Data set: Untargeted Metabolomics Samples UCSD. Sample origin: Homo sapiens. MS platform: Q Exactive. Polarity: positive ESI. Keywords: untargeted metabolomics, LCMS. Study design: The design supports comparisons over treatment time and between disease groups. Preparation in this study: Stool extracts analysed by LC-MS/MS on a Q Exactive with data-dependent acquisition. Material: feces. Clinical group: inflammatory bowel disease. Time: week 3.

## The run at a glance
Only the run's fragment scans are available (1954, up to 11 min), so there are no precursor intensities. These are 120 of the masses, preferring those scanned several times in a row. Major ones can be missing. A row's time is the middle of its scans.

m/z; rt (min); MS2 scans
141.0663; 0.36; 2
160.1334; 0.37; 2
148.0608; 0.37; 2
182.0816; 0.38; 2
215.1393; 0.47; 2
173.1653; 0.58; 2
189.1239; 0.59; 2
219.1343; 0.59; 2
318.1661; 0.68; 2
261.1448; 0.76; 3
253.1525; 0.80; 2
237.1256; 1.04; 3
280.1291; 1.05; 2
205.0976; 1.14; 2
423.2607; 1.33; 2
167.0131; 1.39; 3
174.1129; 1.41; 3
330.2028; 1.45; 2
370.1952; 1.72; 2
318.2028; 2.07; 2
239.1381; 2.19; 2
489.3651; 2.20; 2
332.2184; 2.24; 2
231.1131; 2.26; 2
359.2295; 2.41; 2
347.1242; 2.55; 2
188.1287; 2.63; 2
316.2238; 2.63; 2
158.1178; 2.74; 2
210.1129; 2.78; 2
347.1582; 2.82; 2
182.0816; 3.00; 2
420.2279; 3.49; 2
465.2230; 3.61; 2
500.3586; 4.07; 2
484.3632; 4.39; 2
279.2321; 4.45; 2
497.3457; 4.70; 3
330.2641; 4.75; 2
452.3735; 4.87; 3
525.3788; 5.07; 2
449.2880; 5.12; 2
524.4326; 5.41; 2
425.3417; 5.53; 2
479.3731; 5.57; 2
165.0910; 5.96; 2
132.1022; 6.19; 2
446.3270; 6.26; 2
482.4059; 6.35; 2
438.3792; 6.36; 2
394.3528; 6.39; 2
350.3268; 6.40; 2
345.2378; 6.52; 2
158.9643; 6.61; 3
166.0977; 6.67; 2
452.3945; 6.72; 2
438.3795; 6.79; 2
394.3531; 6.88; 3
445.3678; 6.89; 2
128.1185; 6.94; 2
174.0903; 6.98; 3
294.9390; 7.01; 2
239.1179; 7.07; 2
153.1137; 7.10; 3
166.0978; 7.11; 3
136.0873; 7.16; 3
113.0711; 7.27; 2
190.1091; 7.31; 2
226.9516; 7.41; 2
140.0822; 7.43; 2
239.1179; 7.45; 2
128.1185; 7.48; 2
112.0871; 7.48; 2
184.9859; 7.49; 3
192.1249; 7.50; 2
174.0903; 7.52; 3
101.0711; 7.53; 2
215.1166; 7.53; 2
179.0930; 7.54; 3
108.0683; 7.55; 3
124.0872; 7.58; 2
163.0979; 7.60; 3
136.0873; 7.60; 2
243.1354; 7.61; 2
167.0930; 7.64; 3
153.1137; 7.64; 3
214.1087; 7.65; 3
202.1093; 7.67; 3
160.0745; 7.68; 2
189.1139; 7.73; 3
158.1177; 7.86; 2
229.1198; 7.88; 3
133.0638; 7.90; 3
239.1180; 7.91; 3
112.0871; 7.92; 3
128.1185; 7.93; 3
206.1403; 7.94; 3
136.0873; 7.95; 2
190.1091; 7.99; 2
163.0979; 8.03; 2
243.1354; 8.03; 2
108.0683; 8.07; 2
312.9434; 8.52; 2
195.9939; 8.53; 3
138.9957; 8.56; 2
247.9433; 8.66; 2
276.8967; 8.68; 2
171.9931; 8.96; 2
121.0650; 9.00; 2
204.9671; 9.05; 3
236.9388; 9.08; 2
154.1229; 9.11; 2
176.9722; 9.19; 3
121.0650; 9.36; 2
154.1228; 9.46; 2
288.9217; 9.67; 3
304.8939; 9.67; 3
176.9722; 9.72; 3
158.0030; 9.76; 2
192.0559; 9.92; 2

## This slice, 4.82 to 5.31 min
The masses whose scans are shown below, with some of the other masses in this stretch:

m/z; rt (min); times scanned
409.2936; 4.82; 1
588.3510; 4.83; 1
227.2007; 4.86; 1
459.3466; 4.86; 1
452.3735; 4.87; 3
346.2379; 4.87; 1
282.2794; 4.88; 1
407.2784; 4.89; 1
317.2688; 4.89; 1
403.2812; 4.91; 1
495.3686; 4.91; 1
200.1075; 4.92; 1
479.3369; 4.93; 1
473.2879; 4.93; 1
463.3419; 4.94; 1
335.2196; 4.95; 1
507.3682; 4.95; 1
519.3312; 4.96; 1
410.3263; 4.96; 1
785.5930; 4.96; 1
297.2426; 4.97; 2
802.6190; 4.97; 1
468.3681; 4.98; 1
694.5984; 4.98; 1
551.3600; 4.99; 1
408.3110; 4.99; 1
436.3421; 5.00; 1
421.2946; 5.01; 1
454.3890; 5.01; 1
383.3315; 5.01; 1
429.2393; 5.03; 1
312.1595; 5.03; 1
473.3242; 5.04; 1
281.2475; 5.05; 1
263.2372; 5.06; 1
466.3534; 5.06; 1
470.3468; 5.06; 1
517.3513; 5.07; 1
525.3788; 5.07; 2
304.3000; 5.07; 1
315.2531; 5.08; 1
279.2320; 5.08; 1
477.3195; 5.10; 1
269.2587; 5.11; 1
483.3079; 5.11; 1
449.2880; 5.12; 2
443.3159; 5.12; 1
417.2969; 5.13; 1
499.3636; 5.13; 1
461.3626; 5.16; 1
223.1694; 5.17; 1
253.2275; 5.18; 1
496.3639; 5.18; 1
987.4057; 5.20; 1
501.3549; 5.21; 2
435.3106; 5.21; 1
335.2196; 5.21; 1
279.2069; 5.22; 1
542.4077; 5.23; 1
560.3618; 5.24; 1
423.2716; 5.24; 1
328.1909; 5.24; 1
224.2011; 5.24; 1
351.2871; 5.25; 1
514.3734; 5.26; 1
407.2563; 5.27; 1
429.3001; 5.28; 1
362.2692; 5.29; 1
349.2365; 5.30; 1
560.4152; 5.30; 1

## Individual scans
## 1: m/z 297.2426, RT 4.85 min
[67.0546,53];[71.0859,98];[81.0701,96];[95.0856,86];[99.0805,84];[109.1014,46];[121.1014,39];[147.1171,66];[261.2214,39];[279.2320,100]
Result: Composition C18H33O3+; not identified further. Estimated probability 1.00.
Fragment ions:
  279.2320 C18H31O2+
  261.2214 C18H29O+
  147.1171 C11H15+
  121.1014 C9H13+
  109.1014 C8H13+
  99.0805 C6H11O+
  95.0856 C7H11+
  81.0701 C6H9+
  71.0859 C5H11+
  67.0546 C5H7+

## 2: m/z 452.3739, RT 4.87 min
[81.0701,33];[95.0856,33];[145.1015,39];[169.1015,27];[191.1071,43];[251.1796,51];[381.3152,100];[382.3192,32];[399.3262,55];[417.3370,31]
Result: C27H50NO4+; most likely C27H46O4 as [M+NH4]+. No structure assigned. Estimated probability 0.87. Likely class: Steroids and steroid derivatives.
Candidates for C27H46O4 [M+NH4]+, with the chance of each:
  CC(CO)CCCC(C)C1CCC2C3C(O)C=C4CC(O)CCC4(C)C3CC(O)C12C (0.08)
  5-Cholestene-3beta,7alpha,12alpha,25-tetrol, CC(CCCC(C)(C)O)C1CCC2C3C(O)C=C4CC(O)CCC4(C)C3CC(O)C12C (0.05)
  not listed (0.87)
Fragment ions:
  417.3370 C27H45O3+
  399.3262 C27H43O2+
  381.3152 C27H41O+
  191.1071 C12H15O2+
  169.1015 C13H13+
  145.1015 C11H13+
  95.0856 C7H11+
  81.0701 C6H9+

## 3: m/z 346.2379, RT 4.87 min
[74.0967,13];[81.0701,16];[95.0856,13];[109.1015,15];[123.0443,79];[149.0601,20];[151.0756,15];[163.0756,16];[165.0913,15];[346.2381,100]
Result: Composition C21H32NO3+; not identified further. Estimated probability 0.98.
Fragment ions:
  346.2381 precursor
  165.0913 C10H13O2+
  163.0756 C10H11O2+
  151.0756 C9H11O2+
  149.0601 C9H9O2+
  123.0443 C7H7O2+
  109.1015 C8H13+
  95.0856 C7H11+
  81.0701 C6H9+
  74.0967 C4H12N+

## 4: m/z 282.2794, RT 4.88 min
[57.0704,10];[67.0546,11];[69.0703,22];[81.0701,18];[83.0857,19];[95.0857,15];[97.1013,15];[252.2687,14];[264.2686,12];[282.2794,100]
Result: Composition C18H36NO+; not identified further. Estimated probability 1.00.
Fragment ions:
  282.2794 precursor
  264.2686 C18H34N+
  252.2687 C17H34N+
  97.1013 C7H13+
  95.0857 C7H11+
  83.0857 C6H11+
  81.0701 C6H9+
  69.0703 C5H9+
  67.0546 C5H7+
  57.0704 C4H9+

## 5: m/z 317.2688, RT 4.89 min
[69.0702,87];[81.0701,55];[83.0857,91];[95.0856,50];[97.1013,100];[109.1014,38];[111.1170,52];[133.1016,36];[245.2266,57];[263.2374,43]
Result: C18H37O4+; most likely C18H36O4 as [M+H]+. No structure assigned. Estimated probability 0.97. Likely class: Fatty Acyls.
Fragment ions:
  263.2374 C18H31O+
  245.2266 C18H29+
  133.1016 C10H13+
  111.1170 C8H15+
  109.1014 C8H13+
  97.1013 C7H13+
  95.0856 C7H11+
  83.0857 C6H11+
  81.0701 C6H9+
  69.0702 C5H9+

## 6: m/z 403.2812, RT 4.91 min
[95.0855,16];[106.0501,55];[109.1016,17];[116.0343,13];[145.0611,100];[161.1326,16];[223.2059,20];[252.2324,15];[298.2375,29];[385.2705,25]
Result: C20H39N2O6+; most likely C20H38N2O6 as [M+H]+. No structure assigned. Estimated probability 0.98.
Candidates for C20H38N2O6 [M+H]+, with the chance of each:
  CCCCCCCCCCCCC(O)CC(=O)NCC(=O)NC(CO)C(=O)O (in silico) (0.06)
  CC(C)CCCCCCCCCC(O)CC(=O)NCC(=O)NC(CO)C(=O)O (in silico) (0.05)
  not listed (0.89)
Fragment ions:
  385.2705 C20H37N2O5+
  298.2375 C17H32NO3+
  252.2324 C16H30NO+
  223.2059 C15H27O+
  161.1326 C12H17+
  145.0611 C5H9N2O3+
  116.0343 C4H6NO3+
  109.1016 C8H13+
  106.0501 C3H8NO3+
  95.0855 C7H11+

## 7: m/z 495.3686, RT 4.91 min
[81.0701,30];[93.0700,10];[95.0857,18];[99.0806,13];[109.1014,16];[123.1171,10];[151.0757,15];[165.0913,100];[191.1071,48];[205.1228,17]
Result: C29H51O6+; most likely C29H50O6 as [M+H]+. No structure assigned. Estimated probability 0.91. Likely class: Prenol lipids.
Fragment ions:
  205.1228 C13H17O2+
  191.1071 C12H15O2+
  165.0913 C10H13O2+
  151.0757 C9H11O2+
  123.1171 C9H15+
  109.1014 C8H13+
  99.0806 C6H11O+
  95.0857 C7H11+
  93.0700 C7H9+
  81.0701 C6H9+

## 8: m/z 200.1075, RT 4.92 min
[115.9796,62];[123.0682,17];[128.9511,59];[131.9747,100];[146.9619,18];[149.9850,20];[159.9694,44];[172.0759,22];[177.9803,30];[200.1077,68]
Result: Reads as inorganic or metal-containing ion. Estimated probability 0.80.

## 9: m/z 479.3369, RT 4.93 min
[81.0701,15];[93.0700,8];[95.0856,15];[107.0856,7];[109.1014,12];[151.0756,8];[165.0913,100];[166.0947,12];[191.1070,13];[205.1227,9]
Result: Ion formula probably C28H47O6+. Estimated probability 0.81.
Fragment ions:
  205.1227 C13H17O2+
  191.1070 C12H15O2+
  165.0913 C10H13O2+
  151.0756 C9H11O2+
  109.1014 C8H13+
  107.0856 C8H11+
  95.0856 C7H11+
  93.0700 C7H9+
  81.0701 C6H9+

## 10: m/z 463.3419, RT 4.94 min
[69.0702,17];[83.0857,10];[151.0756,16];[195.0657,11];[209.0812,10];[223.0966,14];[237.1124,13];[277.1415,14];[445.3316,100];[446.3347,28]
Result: Ion formula probably C28H47O5+. Estimated probability 0.77.
Fragment ions:
  445.3316 C28H45O4+
  237.1124 C13H17O4+
  223.0966 C12H15O4+
  209.0812 C11H13O4+
  195.0657 C10H11O4+
  151.0756 C9H11O2+
  83.0857 C6H11+
  69.0702 C5H9+

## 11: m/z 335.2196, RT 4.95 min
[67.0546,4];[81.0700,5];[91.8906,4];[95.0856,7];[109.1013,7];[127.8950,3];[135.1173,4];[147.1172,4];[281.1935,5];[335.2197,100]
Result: Ion formula probably C18H32NaO4+. A better scan would help confirm this. Estimated probability 0.69.
Fragment ions:
  335.2197 precursor
  147.1172 C11H15+
  135.1173 C10H15+
  109.1013 C8H13+
  95.0856 C7H11+
  81.0700 C6H9+
  67.0546 C5H7+

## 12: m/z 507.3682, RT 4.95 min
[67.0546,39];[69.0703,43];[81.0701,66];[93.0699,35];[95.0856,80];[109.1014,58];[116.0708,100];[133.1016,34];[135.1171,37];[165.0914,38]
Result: By mass alone: 165.0914 C10H13O2+, 135.1171 C10H15+, 133.1016 C10H13+, 116.0708 C5H10NO2+, 109.1014 C8H13+, 95.0856 C7H11+, 93.0699 C7H9+, 81.0701 C6H9+, 69.0703 C5H9+, 67.0546 C5H7+.

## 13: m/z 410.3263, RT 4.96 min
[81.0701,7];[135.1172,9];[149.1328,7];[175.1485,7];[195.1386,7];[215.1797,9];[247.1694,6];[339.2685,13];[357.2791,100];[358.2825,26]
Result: [M+NH4]+ of Deoxycholic acid (C24H40O4); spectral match. C1CC2(C)C(CCC3C2CC(O)C2(C)C(C(C)CCC(=O)O)CCC32)CC1O Ambiguous: ChenoDeoxyCholic acid (CC(CCC(=O)O)C1CCC2C3C(O)CC4CC(O)CCC4(C)C3CCC12C) fits too.
Fragment ions:
  357.2791 C24H37O2+
  339.2685 C24H35O+
  215.1797 C16H23+
  195.1386 C12H19O2+
  175.1485 C13H19+
  149.1328 C11H17+
  135.1172 C10H15+
  81.0701 C6H9+

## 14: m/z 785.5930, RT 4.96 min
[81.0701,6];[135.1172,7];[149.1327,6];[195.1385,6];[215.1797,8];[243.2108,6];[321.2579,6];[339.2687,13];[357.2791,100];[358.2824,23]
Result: Comes out with scan 13, and together they fit one molecule, C24H40O4, as [M+NH4]+ there and [2M+H]+ here. That would make the ion C48H81O8+.
Fragment ions:
  357.2791 C24H37O2+
  339.2687 C24H35O+
  321.2579 C24H33+
  243.2108 C18H27+
  215.1797 C16H23+
  195.1385 C12H19O2+
  149.1327 C11H17+
  135.1172 C10H15+
  81.0701 C6H9+

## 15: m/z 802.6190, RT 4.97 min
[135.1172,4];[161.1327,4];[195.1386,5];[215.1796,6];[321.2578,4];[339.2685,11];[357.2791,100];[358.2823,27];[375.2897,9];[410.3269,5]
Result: Appears at about the same time as scan 13, and the two masses fit one molecule, C24H40O4, as [M+NH4]+ there and [2M+NH4]+ here. The ion is then C48H84NO8+.
Fragment ions:
  410.3269 C24H44NO4+
  375.2897 C24H39O3+
  357.2791 C24H37O2+
  339.2685 C24H35O+
  321.2578 C24H33+
  215.1796 C16H23+
  195.1386 C12H19O2+
  135.1172 C10H15+

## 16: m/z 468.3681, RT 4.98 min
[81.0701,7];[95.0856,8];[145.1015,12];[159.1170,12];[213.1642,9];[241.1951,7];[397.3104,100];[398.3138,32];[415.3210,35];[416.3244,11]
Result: [M+NH4]+ of trihydroxycholestanoic acid (C27H46O5); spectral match. C(=O)(O)C(C)CCCC(C)C1CCC2C3C(O)CC4CC(O)CCC4(C)C3CC(O)C12C.
Fragment ions:
  415.3210 C27H43O3+
  397.3104 C27H41O2+
  241.1951 C18H25+
  213.1642 C16H21+
  159.1170 C12H15+
  145.1015 C11H13+
  95.0856 C7H11+
  81.0701 C6H9+

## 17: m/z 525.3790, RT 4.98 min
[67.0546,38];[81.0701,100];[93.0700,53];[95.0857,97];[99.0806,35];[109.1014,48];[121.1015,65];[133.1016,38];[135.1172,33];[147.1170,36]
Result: Ion formula probably C30H53O7+. Estimated probability 0.74.
Candidates for C30H52O7 [M+H]+, with the chance of each:
  Cubensic acid, CCC(C)CC(C=C(C)C(O)C(C)C=CC(O)C(C)C=CC(O)C(C)C=C(C)C(O)C(C)C(=O)O)CO (0.10)
  not listed (0.90)
Fragment ions:
  147.1170 C11H15+
  135.1172 C10H15+
  133.1016 C10H13+
  121.1015 C9H13+
  109.1014 C8H13+
  99.0806 C6H11O+
  95.0857 C7H11+
  93.0700 C7H9+
  81.0701 C6H9+
  67.0546 C5H7+

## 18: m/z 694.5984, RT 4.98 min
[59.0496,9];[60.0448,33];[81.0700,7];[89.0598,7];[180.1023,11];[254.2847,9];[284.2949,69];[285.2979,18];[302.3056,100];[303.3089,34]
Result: By mass alone: 89.0598 C4H9O2+, 81.0700 C6H9+, 60.0448 C2H6NO+, 59.0496 C3H7O+.

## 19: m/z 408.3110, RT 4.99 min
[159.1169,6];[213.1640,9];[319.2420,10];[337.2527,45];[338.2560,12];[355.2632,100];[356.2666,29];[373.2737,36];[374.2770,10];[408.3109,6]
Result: Tentatively 7alpha-hydroxy-3-oxo-5beta-cholan-24-oate, CC(CCC(=O)O)C1CCC2C3C(O)CC4CC(=O)CCC4(C)C3CCC12C or a related isomer (C24H38O4, [M+NH4]+). Estimated probability 0.68.
Fragment ions:
  408.3109 precursor
  373.2737 C24H37O3+
  355.2632 C24H35O2+
  337.2527 C24H33O+
  319.2420 C24H31+
  213.1640 C16H21+
  159.1169 C12H15+

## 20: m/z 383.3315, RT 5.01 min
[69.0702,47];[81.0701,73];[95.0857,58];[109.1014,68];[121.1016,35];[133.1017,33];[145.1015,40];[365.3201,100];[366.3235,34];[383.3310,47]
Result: Composition C27H43O+; not identified further. Estimated probability 1.00. Likely class: Steroids and steroid derivatives.
Fragment ions:
  383.3310 precursor
  365.3201 C27H41+
  145.1015 C11H13+
  133.1017 C10H13+
  121.1016 C9H13+
  109.1014 C8H13+
  95.0857 C7H11+
  81.0701 C6H9+
  69.0702 C5H9+

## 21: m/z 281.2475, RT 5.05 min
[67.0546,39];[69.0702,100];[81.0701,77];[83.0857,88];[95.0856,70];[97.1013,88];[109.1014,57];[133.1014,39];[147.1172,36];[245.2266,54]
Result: Composition C18H33O2+; not identified further. Estimated probability 1.00. Likely class: Fatty Acyls.
Fragment ions:
  245.2266 C18H29+
  147.1172 C11H15+
  133.1014 C10H13+
  109.1014 C8H13+
  97.1013 C7H13+
  95.0856 C7H11+
  83.0857 C6H11+
  81.0701 C6H9+
  69.0702 C5H9+
  67.0546 C5H7+

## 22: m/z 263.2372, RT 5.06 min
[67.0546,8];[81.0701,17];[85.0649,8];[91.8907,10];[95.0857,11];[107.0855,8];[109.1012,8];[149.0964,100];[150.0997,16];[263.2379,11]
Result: Composition C18H31O+; not identified further. Estimated probability 1.00. Likely class: Prenol lipids.
Fragment ions:
  263.2379 precursor
  149.0964 C10H13O+
  109.1012 C8H13+
  107.0855 C8H11+
  95.0857 C7H11+
  85.0649 C5H9O+
  81.0701 C6H9+
  67.0546 C5H7+

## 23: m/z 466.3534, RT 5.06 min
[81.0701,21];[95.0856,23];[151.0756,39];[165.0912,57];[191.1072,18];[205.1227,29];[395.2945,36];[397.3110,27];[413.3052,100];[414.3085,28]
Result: C27H48NO5+; most likely C27H44O5 as [M+NH4]+. No structure assigned. Estimated probability 0.96.
Fragment ions:
  413.3052 C27H41O3+
  395.2945 C27H39O2+
  205.1227 C13H17O2+
  191.1072 C12H15O2+
  165.0912 C10H13O2+
  151.0756 C9H11O2+
  95.0856 C7H11+
  81.0701 C6H9+

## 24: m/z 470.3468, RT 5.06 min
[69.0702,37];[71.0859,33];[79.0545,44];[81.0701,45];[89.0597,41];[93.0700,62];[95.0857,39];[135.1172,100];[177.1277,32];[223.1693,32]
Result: A weak lead: CAR 19:2;O2, C26H47NO6, [M+H]+. A better scan would help confirm this. Estimated probability 0.63.
Fragment ions:
  223.1693 C14H23O2+
  177.1277 C12H17O+
  135.1172 C10H15+
  95.0857 C7H11+
  93.0700 C7H9+
  81.0701 C6H9+
  79.0545 C6H7+
  71.0859 C5H11+
  69.0702 C5H9+

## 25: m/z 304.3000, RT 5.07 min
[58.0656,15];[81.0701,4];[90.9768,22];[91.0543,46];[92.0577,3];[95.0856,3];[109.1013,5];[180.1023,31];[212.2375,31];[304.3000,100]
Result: Benzododecinium, CCCCCCCCCCCC[N+](C)(C)Cc1ccccc1 or a close isomer (C21H38N, [M]+). Estimated probability 0.93. Likely class: Benzene and substituted derivatives.
Fragment ions:
  304.3000 precursor
  212.2375 C14H30N+
  109.1013 C8H13+
  95.0856 C7H11+
  91.0543 C7H7+
  81.0701 C6H9+
  58.0656 C3H8N+

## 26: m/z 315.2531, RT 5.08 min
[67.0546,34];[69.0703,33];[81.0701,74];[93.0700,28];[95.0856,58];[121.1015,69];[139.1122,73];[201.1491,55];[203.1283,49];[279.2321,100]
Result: A weak lead: FA 18:1;O2, C18H34O4, [M+H]+. Estimated probability 0.54.
Fragment ions:
  279.2321 C18H31O2+
  203.1283 C10H19O4+
  201.1491 C11H21O3+
  139.1122 C9H15O+
  121.1015 C9H13+
  95.0856 C7H11+
  93.0700 C7H9+
  81.0701 C6H9+
  69.0703 C5H9+
  67.0546 C5H7+

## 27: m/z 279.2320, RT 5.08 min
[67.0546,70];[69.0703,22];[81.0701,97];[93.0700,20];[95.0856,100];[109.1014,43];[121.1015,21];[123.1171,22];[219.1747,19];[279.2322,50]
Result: Comes out with scan 26, and the two masses fit one molecule, C18H34O4, as [M+H]+ there and [M+H-2H2O]+ here. So this ion is probably C18H31O2+.
Fragment ions:
  279.2322 precursor
  219.1747 C15H23O+
  123.1171 C9H15+
  121.1015 C9H13+
  109.1014 C8H13+
  95.0856 C7H11+
  93.0700 C7H9+
  81.0701 C6H9+
  69.0703 C5H9+
  67.0546 C5H7+

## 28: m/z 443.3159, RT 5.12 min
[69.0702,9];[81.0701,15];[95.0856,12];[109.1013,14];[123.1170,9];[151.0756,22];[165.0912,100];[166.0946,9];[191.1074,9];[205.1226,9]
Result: Composition C28H43O4+; not identified further. Estimated probability 0.99.
Fragment ions:
  205.1226 C13H17O2+
  191.1074 C12H15O2+
  165.0912 C10H13O2+
  151.0756 C9H11O2+
  123.1170 C9H15+
  109.1013 C8H13+
  95.0856 C7H11+
  81.0701 C6H9+
  69.0702 C5H9+

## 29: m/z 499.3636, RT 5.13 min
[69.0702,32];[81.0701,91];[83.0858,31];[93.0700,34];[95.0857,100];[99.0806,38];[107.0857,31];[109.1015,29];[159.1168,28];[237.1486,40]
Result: Formula only (level 4): C28H50O7, [M+H]+.
Fragment ions:
  237.1486 C14H21O3+
  159.1168 C12H15+
  109.1015 C8H13+
  107.0857 C8H11+
  99.0806 C6H11O+
  95.0857 C7H11+
  93.0700 C7H9+
  83.0858 C6H11+
  81.0701 C6H9+
  69.0702 C5H9+

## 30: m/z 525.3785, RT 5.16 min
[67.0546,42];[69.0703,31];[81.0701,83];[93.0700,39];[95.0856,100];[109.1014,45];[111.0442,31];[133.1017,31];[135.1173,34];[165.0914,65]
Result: Ion formula probably C30H53O7+. Estimated probability 0.74.
Candidates for C30H52O7 [M+H]+, with the chance of each:
  Cubensic acid, CCC(C)CC(C=C(C)C(O)C(C)C=CC(O)C(C)C=CC(O)C(C)C=C(C)C(O)C(C)C(=O)O)CO (0.10)
  not listed (0.90)
Fragment ions:
  165.0914 C10H13O2+
  135.1173 C10H15+
  133.1017 C10H13+
  111.0442 C6H7O2+
  109.1014 C8H13+
  95.0856 C7H11+
  93.0700 C7H9+
  81.0701 C6H9+
  69.0703 C5H9+
  67.0546 C5H7+

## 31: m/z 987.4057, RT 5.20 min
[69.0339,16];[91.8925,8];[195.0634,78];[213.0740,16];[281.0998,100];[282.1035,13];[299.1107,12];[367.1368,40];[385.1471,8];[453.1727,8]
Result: C44H68NaO23+; most likely C44H68O23 as [M+Na]+. No structure assigned. Estimated probability 0.92.
Candidates for C44H68O23 [M+Na]+, with the chance of each:
  CC(O)CC(=O)OC(C)CC(=O)OC(C)CC(=O)OC(C)CC(=O)OC(C)CC(=O)OC(C)CC(=O)OC(C)CC(=O)OC(C)CC(=O)OC(C)CC(=O)OC(C)CC(=O)OC(C)CC(=O)O (in silico) (0.22)
  not listed (0.78)
Fragment ions:
  453.1727 C20H30NaO10+
  385.1471 C16H26NaO9+
  367.1368 C16H24NaO8+
  299.1107 C12H20NaO7+
  281.0998 C12H18NaO6+
  213.0740 C8H14NaO5+
  195.0634 C8H12NaO4+
  69.0339 C4H5O+

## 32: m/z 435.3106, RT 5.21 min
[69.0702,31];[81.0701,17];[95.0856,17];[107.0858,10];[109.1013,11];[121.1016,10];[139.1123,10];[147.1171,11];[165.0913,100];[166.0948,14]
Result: Composition C26H43O5+; not identified further. Estimated probability 0.92.
Fragment ions:
  165.0913 C10H13O2+
  147.1171 C11H15+
  139.1123 C9H15O+
  121.1016 C9H13+
  109.1013 C8H13+
  107.0858 C8H11+
  95.0856 C7H11+
  81.0701 C6H9+
  69.0702 C5H9+

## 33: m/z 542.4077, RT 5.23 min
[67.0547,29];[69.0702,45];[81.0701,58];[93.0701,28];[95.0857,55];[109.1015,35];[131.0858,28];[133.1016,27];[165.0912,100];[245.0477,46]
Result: C30H56NO7+; most likely C30H52O7 as [M+NH4]+. No structure assigned. Estimated probability 0.75.
Candidates for C30H52O7 [M+NH4]+, with the chance of each:
  Cubensic acid, CCC(C)CC(C=C(C)C(O)C(C)C=CC(O)C(C)C=CC(O)C(C)C=C(C)C(O)C(C)C(=O)O)CO (0.12)
  C=CC(C=C(O)C(O)C(C)C=CC(O)C(C)CCC(O)C(C)C=C(C)C(O)C(C)C(=O)O)CC(C)CC (0.12)
  not listed (0.76)
Fragment ions:
  165.0912 C10H13O2+
  133.1016 C10H13+
  131.0858 C10H11+
  109.1015 C8H13+
  95.0857 C7H11+
  93.0701 C7H9+
  81.0701 C6H9+
  69.0702 C5H9+
  67.0547 C5H7+

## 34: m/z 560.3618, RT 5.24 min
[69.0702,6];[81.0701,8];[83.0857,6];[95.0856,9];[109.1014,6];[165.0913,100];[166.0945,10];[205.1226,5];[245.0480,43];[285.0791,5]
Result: C29H54NO7S+; most likely C29H50O7S as [M+NH4]+. No structure assigned. Estimated probability 0.93.
Fragment ions:
  245.0480 C10H13O5S+
  205.1226 C13H17O2+
  165.0913 C10H13O2+
  109.1014 C8H13+
  95.0856 C7H11+
  83.0857 C6H11+
  81.0701 C6H9+
  69.0702 C5H9+

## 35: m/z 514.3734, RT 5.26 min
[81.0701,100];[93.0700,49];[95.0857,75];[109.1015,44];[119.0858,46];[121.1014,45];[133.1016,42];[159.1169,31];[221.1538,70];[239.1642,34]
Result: Ion formula probably C28H52NO7+. This ion alone may not settle the call. Estimated probability 0.82.
Fragment ions:
  239.1642 C14H23O3+
  221.1538 C14H21O2+
  159.1169 C12H15+
  133.1016 C10H13+
  121.1014 C9H13+
  119.0858 C9H11+
  109.1015 C8H13+
  95.0857 C7H11+
  93.0700 C7H9+
  81.0701 C6H9+

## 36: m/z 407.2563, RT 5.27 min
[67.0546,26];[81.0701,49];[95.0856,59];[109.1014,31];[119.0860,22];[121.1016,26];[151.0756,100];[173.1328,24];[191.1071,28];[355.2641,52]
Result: Ranked ion formulas (unconfirmed): C25H36NaO3+ 0.10. By mass alone: 173.1328 C13H17+, 121.1016 C9H13+, 119.0860 C9H11+, 109.1014 C8H13+, 95.0856 C7H11+, 81.0701 C6H9+, 67.0546 C5H7+.

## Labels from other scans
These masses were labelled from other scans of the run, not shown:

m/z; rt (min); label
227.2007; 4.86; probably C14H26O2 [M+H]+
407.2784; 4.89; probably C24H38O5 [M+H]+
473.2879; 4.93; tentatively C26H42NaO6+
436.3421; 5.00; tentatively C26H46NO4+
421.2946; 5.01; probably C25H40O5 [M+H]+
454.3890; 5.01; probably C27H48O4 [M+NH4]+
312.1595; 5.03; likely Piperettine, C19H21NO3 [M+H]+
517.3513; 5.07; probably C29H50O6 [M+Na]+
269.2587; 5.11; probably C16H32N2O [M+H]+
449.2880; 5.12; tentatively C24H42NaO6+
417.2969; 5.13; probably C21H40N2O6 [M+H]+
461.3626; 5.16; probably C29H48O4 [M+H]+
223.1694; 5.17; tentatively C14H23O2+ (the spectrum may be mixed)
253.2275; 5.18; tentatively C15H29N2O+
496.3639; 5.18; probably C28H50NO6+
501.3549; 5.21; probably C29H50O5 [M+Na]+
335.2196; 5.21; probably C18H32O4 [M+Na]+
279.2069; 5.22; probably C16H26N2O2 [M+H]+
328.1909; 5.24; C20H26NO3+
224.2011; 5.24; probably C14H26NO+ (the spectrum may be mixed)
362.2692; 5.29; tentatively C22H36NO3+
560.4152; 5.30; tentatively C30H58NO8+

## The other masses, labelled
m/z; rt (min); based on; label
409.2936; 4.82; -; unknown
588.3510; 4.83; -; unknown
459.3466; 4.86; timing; probably [M+H-2H2O]+ of the molecule that gives 495.3686 (C29H50O6)
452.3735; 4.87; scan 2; probably C27H46O4 [M+NH4]+
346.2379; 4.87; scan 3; C21H32NO3+
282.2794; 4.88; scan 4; C18H36NO+
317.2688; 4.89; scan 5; probably C18H36O4 [M+H]+
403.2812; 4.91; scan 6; probably C20H38N2O6 [M+H]+
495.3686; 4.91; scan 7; probably C29H50O6 [M+H]+
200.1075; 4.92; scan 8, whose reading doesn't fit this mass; unknown
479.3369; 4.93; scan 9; tentatively C28H47O6+
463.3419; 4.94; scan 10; tentatively C28H47O5+
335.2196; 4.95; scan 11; tentatively C18H32NaO4+
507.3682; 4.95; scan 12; unknown
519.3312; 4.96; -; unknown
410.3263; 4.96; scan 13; putatively Deoxycholic acid or an isomer, C24H40O4 [M+NH4]+
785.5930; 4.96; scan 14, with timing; probably [2M+H]+ of the molecule that gives 410.3263 (putatively Deoxycholic acid or an isomer)
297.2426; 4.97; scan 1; C18H33O3+
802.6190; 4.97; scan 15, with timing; probably [2M+NH4]+ of the molecule that gives 410.3263 (putatively Deoxycholic acid or an isomer)
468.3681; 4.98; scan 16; putatively trihydroxycholestanoic acid, C27H46O5 [M+NH4]+
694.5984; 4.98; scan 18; unknown
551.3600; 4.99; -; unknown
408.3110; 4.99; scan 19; tentatively 7alpha-hydroxy-3-oxo-5beta-cholan-24-oate or an isomer, C24H38O4 [M+NH4]+
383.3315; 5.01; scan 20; C27H43O+
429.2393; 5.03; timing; probably [M+K]+ of the molecule that gives 408.3110 (tentatively 7alpha-hydroxy-3-oxo-5beta-cholan-24-oate or an isomer)
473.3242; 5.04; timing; probably [M+Na]+ of the molecule that gives 468.3681 (putatively trihydroxycholestanoic acid)
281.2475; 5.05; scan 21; C18H33O2+
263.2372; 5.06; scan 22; C18H31O+
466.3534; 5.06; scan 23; probably C27H44O5 [M+NH4]+
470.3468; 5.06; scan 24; tentatively CAR 19:2;O2, C26H47NO6 [M+H]+
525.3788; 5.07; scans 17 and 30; tentatively C30H53O7+
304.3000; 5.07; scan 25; Benzododecinium or an isomer, C21H38N [M]+, usually a lab contaminant
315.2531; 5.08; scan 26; tentatively FA 18:1;O2, C18H34O4 [M+H]+
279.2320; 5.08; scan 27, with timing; probably [M+H-2H2O]+ of the molecule that gives 315.2531 (tentatively FA 18:1;O2)
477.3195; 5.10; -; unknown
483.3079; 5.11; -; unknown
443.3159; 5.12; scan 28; C28H43O4+
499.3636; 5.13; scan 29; probably C28H50O7 [M+H]+
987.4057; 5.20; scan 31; probably C44H68O23 [M+Na]+
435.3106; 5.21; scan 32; C26H43O5+
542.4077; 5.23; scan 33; probably C30H52O7 [M+NH4]+
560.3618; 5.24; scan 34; probably C29H50O7S [M+NH4]+
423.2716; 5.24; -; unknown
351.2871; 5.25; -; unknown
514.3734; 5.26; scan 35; tentatively C28H52NO7+
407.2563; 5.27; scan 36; unknown
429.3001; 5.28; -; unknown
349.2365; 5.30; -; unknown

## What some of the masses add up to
- At 4.91 min, 2 masses probably come from one molecule, C29H50O6: 495.3686 [M+H]+ and 459.3466 [M+H-2H2O]+.
- At 4.96 min, 3 masses probably come from one molecule, putatively Deoxycholic acid or an isomer (C24H40O4): 410.3263 [M+NH4]+, 785.5930 [2M+H]+ and 802.6190 [2M+NH4]+.
- At 4.98 min, 2 masses probably come from one molecule, putatively trihydroxycholestanoic acid (C27H46O5): 468.3681 [M+NH4]+ and 473.3242 [M+Na]+.
- At 4.99 min, 2 masses probably come from one molecule, tentatively 7alpha-hydroxy-3-oxo-5beta-cholan-24-oate or an isomer (C24H38O4): 408.3110 [M+NH4]+ and 429.2393 [M+K]+.
- At 5.08 min, 2 masses probably come from one molecule, tentatively FA 18:1;O2 (C18H34O4): 315.2531 [M+H]+ and 279.2320 [M+H-2H2O]+.